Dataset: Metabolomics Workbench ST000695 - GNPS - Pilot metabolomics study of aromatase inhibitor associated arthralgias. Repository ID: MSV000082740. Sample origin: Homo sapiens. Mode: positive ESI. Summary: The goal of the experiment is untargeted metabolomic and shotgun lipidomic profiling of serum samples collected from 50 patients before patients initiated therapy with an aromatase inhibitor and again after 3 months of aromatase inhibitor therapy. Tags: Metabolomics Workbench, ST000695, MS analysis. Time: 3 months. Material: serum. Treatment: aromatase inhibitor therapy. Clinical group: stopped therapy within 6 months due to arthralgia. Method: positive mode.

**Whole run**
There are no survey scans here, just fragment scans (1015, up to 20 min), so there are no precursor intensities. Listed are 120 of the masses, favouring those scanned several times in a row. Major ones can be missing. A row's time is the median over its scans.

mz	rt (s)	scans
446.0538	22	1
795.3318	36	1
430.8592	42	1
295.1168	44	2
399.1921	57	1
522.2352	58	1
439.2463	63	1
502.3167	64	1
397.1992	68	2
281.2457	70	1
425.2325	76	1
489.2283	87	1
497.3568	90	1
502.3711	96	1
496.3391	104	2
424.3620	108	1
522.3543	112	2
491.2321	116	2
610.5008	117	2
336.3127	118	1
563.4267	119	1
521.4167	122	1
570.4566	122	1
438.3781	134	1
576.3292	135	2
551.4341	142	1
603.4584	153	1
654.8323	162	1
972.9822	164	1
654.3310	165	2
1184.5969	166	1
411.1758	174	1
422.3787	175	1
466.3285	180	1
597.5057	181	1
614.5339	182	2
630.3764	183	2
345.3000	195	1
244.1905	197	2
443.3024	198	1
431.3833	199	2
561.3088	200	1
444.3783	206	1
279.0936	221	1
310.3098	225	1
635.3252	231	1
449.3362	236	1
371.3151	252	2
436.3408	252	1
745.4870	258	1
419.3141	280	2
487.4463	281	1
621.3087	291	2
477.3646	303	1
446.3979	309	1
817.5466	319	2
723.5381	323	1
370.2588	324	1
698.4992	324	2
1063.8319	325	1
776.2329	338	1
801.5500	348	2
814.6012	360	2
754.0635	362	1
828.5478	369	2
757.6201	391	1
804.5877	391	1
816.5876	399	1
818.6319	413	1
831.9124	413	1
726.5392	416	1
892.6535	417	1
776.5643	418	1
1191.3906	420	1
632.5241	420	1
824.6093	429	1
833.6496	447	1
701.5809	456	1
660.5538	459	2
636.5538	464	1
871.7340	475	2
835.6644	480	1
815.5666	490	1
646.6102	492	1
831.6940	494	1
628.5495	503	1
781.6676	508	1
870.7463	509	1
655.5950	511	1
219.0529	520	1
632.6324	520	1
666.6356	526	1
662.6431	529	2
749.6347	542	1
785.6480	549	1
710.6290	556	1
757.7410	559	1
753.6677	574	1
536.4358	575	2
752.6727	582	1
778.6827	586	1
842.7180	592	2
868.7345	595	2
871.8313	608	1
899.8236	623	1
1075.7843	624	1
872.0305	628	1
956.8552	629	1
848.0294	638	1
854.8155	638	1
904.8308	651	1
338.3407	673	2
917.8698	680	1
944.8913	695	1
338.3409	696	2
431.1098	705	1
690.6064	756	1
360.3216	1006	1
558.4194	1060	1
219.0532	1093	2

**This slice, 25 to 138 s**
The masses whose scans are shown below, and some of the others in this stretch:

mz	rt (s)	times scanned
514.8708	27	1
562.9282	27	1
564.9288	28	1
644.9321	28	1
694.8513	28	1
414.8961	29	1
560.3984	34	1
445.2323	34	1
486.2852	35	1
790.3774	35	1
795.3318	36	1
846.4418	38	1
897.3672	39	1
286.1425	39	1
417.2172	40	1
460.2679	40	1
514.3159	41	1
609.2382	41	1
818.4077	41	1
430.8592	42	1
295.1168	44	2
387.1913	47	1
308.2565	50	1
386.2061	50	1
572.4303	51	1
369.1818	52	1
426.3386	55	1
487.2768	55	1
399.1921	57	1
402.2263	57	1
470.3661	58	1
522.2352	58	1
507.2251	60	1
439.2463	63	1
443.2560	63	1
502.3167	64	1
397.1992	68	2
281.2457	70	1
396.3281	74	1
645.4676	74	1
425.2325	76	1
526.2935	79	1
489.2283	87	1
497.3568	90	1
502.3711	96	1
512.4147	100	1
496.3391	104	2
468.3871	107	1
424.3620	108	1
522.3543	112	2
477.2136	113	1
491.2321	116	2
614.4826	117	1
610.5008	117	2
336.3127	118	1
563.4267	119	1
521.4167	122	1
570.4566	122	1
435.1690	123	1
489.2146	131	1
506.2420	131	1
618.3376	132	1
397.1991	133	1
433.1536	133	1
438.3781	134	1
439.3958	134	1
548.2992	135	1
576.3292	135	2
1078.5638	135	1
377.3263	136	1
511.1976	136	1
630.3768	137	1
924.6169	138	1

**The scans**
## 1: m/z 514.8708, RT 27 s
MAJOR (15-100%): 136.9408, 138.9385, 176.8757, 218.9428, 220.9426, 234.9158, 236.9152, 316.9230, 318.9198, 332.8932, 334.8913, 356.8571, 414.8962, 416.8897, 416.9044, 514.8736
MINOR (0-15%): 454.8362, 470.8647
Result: Reads as inorganic or metal-containing ion.

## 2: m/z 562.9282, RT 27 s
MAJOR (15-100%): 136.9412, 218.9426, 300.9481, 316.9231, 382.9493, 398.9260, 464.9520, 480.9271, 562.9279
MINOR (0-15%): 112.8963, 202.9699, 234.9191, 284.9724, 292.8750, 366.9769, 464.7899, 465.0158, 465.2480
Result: Reads as inorganic or metal-containing ion.

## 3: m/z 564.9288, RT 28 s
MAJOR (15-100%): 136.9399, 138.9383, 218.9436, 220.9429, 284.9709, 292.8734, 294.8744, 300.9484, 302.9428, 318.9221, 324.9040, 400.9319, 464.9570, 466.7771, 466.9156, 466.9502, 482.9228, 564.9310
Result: Reads as inorganic or metal-containing ion.

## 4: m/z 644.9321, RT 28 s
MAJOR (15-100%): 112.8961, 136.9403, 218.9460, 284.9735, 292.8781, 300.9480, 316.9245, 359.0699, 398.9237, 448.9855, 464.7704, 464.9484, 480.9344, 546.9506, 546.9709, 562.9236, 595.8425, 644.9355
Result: Reads as inorganic or metal-containing ion.

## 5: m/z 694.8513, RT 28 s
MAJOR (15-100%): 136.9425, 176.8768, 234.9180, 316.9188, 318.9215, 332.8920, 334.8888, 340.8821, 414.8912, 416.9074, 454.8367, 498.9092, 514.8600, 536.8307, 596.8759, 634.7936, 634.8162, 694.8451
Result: Reads as inorganic or metal-containing ion. A better scan would help confirm this.

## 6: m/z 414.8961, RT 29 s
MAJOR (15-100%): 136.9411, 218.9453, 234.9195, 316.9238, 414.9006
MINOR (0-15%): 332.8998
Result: Reads as inorganic or metal-containing ion.

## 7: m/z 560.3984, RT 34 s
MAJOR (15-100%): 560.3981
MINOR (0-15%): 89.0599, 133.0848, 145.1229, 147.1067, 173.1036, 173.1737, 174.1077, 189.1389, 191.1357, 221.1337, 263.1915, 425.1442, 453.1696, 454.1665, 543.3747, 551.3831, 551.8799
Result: Precursor loses NH3 to 543.3747. By mass alone: 89.0599 C4H9O2+. Often a marker: 89.0599 (polyethylene glycol unit); isomers are possible. Formula: undetermined. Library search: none.

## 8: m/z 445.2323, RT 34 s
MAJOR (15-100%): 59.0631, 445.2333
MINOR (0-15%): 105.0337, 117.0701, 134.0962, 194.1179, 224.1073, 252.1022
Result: Ion formula C24H33N2O6+; adduct and structure open. Another ion of the same compound would help confirm this.

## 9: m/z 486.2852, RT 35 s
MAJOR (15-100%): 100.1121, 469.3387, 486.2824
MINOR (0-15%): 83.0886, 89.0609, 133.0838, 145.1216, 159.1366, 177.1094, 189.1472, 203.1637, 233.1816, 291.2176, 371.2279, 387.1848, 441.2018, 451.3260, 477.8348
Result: By mass alone: 100.1121 C6H14N+, 89.0609 C4H9O2+. Often a marker: 89.0609 (polyethylene glycol unit); isomers are possible. Formula: undetermined. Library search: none.

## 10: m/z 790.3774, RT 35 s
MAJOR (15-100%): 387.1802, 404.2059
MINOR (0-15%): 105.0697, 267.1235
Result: Best ion formula, uncertain: C44H56NO12+. Another ion of the same compound would help confirm this.
Assigned peaks: 404.2059 = C22H30NO6+ | 387.1802 = C22H27O6+ | 267.1235 = C14H19O5+ | 105.0697 = C8H9+

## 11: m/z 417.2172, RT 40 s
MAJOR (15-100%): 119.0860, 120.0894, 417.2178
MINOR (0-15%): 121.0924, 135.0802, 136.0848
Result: By mass alone: 119.0860 C9H11+. Formula candidates: C23H30FN2O4+, score 0.79; C26H29N2O3+, score 0.21. If right, neutral C23H29FN2O4, [M+H]+. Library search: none.

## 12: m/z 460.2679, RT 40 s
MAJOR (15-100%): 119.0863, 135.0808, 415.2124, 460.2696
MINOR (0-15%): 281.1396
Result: Best ion formula, uncertain: C26H38NO6+.
Assigned peaks: 460.2696 = precursor | 415.2124 = C24H31O6+ loss of C2H7N | 281.1396 = C15H21O5+ | 135.0808 = C9H11O+ | 119.0863 = C9H11+

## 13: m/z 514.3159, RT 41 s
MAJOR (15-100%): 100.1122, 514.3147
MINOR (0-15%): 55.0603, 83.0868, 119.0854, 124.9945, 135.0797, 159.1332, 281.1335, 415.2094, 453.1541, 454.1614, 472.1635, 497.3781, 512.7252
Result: By mass alone: 119.0854 C9H11+, 100.1122 C6H14N+, 83.0868 C6H11+. Formula candidates: C30H44NO6+, score 0.26. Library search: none.

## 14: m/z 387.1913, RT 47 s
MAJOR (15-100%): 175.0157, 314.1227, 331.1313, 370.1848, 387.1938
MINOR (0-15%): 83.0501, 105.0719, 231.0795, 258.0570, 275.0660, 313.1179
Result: Precursor loses C4H8 to 331.1313. By mass alone: 83.0501 C5H7O+. Formula: undetermined. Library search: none.

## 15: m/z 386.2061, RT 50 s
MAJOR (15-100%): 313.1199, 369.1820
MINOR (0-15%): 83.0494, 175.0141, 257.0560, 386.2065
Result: Best ion formula, uncertain: C19H33NO5P+.
Assigned peaks: 386.2065 = precursor | 369.1820 = C19H30O5P+ loss of NH3 | 313.1199 = C15H22O5P+ loss of C4H11N | 257.0560 = C11H14O5P+ | 83.0494 = C5H7O+

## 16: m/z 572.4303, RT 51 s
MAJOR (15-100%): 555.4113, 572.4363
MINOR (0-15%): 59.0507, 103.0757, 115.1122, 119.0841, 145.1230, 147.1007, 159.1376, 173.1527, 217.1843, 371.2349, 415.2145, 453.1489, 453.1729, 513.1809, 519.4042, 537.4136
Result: By mass alone: 145.1230 C8H17O2+. Formula: undetermined. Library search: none.

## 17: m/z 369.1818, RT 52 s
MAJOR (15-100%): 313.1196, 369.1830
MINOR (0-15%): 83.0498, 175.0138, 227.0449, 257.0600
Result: Best ion formula, uncertain: C21H25N2O4+.
Assigned peaks: 369.1830 = precursor | 313.1196 = C17H17N2O4+ loss of C4H8 | 227.0449 = C12H7N2O3+ | 83.0498 = C5H7O+

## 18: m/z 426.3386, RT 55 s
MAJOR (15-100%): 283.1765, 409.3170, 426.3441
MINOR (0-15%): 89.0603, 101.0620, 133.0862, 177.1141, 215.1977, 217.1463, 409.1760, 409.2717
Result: Ion C21H48NO7+, likely [M+NH4]+ of C21H44O7; structure open. Class: Organooxygen compounds.
Chance of each structure for C21H44O7 [M+NH4]+: CCCCCCCCCOCCOCCOCCOCCOCCOCCO: 0.45 | not listed: 0.55
Assigned peaks: 426.3441 = precursor | 409.3170 = C21H45O7+ loss of NH3 | 283.1765 = C12H27O7+ | 177.1141 = C11H15NO+• | 133.0862 = C6H13O3+ | 89.0603 = C4H9O2+

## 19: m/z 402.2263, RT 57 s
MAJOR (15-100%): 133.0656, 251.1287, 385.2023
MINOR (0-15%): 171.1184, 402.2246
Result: Best ion formula, uncertain: C23H32NO5+.
Assigned peaks: 402.2246 = precursor | 385.2023 = C23H29O5+ loss of NH3 | 251.1287 = C14H19O4+ | 133.0656 = C9H9O+

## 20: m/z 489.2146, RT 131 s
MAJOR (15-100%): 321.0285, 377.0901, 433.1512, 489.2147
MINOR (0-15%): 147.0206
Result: Best ion formula, uncertain: C23H39O7P2+. Another ion of the same compound would help confirm this.
Assigned peaks: 489.2147 = precursor | 377.0901 = C15H23O7P2+ | 321.0285 = C11H15O7P2+ | 147.0206 = C5H8O3P+

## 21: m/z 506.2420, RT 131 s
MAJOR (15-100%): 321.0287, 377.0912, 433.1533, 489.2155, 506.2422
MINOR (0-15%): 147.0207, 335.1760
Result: Ion C23H42NO7P2+, likely [M+NH4]+ of C23H38O7P2; structure open.
Chance of each structure for C23H38O7P2 [M+NH4]+: CC(C)(C)c1cc(C(C)(C)C)c(OP2OCC3(CO2)COP(=O)(O)OC3)c(C(C)(C)C)c1 (in silico): 0.18 | not listed: 0.82
Assigned peaks: 506.2422 = precursor | 489.2155 = C23H39O7P2+ loss of NH3 | 433.1533 = C19H31O7P2+ loss of C4H11N | 377.0912 = C15H23O7P2+ | 321.0287 = C11H15O7P2+ | 147.0207 = C5H8O3P+

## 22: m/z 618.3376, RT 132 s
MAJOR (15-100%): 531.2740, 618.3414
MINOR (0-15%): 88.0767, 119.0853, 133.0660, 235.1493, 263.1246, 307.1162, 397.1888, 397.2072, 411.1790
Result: By mass alone: 119.0853 C9H11+, 88.0767 C4H10NO+. Formula: undetermined. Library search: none.

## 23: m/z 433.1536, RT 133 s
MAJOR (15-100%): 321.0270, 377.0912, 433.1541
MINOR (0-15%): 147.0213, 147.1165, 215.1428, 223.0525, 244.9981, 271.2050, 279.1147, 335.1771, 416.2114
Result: Precursor loses C4H8 to 377.0912, H3PO4 to 335.1771. By mass alone: 147.1165 C11H15+. Formula: undetermined. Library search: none.

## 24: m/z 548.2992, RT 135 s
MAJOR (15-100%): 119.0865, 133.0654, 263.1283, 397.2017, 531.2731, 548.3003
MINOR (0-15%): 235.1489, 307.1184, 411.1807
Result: Ion C33H42NO6+, likely [M+NH4]+ of C33H38O6; structure open.
Assigned peaks: 548.3003 = precursor | 531.2731 = C33H39O6+ loss of NH3 | 411.1807 = C24H27O6+ | 397.2017 = C24H29O5+ | 307.1184 = C16H19O6+ | 263.1283 = C15H19O4+ | 235.1489 = C18H19+ | 133.0654 = C9H9O+ | 119.0865 = C9H11+

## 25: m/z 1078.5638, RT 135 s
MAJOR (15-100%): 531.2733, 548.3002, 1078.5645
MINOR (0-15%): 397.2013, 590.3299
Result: Comes out with scan 24, and the two masses fit one molecule, C33H38O6, as [M+NH4]+ there and [2M+NH4]+ here. That would make the ion C66H80NO12+.

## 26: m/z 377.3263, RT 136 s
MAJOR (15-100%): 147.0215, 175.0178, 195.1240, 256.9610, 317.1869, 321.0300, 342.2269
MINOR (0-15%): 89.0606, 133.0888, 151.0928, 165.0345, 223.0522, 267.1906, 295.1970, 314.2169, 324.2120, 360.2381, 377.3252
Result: Best ion formula, uncertain: C21H45O5+.

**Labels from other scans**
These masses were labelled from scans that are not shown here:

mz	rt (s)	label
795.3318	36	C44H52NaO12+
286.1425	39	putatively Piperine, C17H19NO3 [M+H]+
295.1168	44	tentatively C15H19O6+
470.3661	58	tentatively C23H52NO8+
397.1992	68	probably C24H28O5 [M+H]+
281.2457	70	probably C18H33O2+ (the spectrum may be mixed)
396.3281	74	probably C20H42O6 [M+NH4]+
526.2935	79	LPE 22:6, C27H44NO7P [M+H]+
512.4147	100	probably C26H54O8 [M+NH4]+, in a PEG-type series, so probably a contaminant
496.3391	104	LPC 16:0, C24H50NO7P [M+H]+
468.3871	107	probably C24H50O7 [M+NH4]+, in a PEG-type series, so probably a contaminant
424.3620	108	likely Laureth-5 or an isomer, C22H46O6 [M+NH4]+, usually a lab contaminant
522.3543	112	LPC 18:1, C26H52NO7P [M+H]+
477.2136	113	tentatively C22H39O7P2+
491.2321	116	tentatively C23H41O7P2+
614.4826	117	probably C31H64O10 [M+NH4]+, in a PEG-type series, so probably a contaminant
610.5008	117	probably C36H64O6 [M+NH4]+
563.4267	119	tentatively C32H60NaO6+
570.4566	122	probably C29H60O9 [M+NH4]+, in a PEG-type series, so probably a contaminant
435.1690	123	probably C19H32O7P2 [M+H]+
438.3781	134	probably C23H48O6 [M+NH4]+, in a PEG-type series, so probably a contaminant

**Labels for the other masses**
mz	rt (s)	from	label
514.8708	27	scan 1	probably an inorganic or metal-containing ion
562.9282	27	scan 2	probably an inorganic or metal-containing ion
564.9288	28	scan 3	probably an inorganic or metal-containing ion
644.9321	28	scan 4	probably an inorganic or metal-containing ion
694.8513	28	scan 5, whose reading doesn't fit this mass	no label
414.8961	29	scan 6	probably an inorganic or metal-containing ion
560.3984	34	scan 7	no label
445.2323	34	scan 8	probably C24H33N2O6+
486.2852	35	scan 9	no label
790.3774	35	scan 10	tentatively C44H56NO12+
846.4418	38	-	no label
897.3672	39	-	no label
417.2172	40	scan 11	no label
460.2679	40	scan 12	tentatively C26H38NO6+
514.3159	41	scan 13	no label
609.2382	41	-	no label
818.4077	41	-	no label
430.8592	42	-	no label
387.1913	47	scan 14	no label
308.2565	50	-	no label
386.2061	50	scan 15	tentatively C19H33NO5P+
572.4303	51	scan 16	no label
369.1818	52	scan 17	tentatively C21H25N2O4+
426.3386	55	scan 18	probably C21H44O7 [M+NH4]+
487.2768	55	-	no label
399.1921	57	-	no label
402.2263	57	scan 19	tentatively C23H32NO5+
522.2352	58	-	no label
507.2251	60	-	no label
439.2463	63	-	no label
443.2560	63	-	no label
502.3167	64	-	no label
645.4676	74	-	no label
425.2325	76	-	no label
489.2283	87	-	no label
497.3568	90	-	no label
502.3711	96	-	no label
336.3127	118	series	likely a PEG-type polymer or detergent, one of a series 44.026 Da apart in neutral mass
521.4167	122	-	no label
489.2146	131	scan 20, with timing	probably [M+H]+ of the molecule that gives 506.2420 (C23H38O7P2)
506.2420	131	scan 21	probably C23H38O7P2 [M+NH4]+
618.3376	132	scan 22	no label
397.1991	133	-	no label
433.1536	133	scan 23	no label
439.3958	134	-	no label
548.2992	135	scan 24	probably C33H38O6 [M+NH4]+
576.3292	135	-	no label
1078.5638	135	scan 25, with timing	probably [2M+NH4]+ of the molecule that gives 548.2992 (C33H38O6)
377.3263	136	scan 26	tentatively C21H45O5+
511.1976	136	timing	probably [M+Na]+ of the molecule that gives 506.2420 (C23H38O7P2)
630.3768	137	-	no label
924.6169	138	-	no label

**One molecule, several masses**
- At 131 s, 3 masses probably come from one molecule, C23H38O7P2: 506.2420 [M+NH4]+, 489.2146 [M+H]+ and 511.1976 [M+Na]+.
- At 135 s, 2 masses probably come from one molecule, C33H38O6: 548.2992 [M+NH4]+ and 1078.5638 [2M+NH4]+.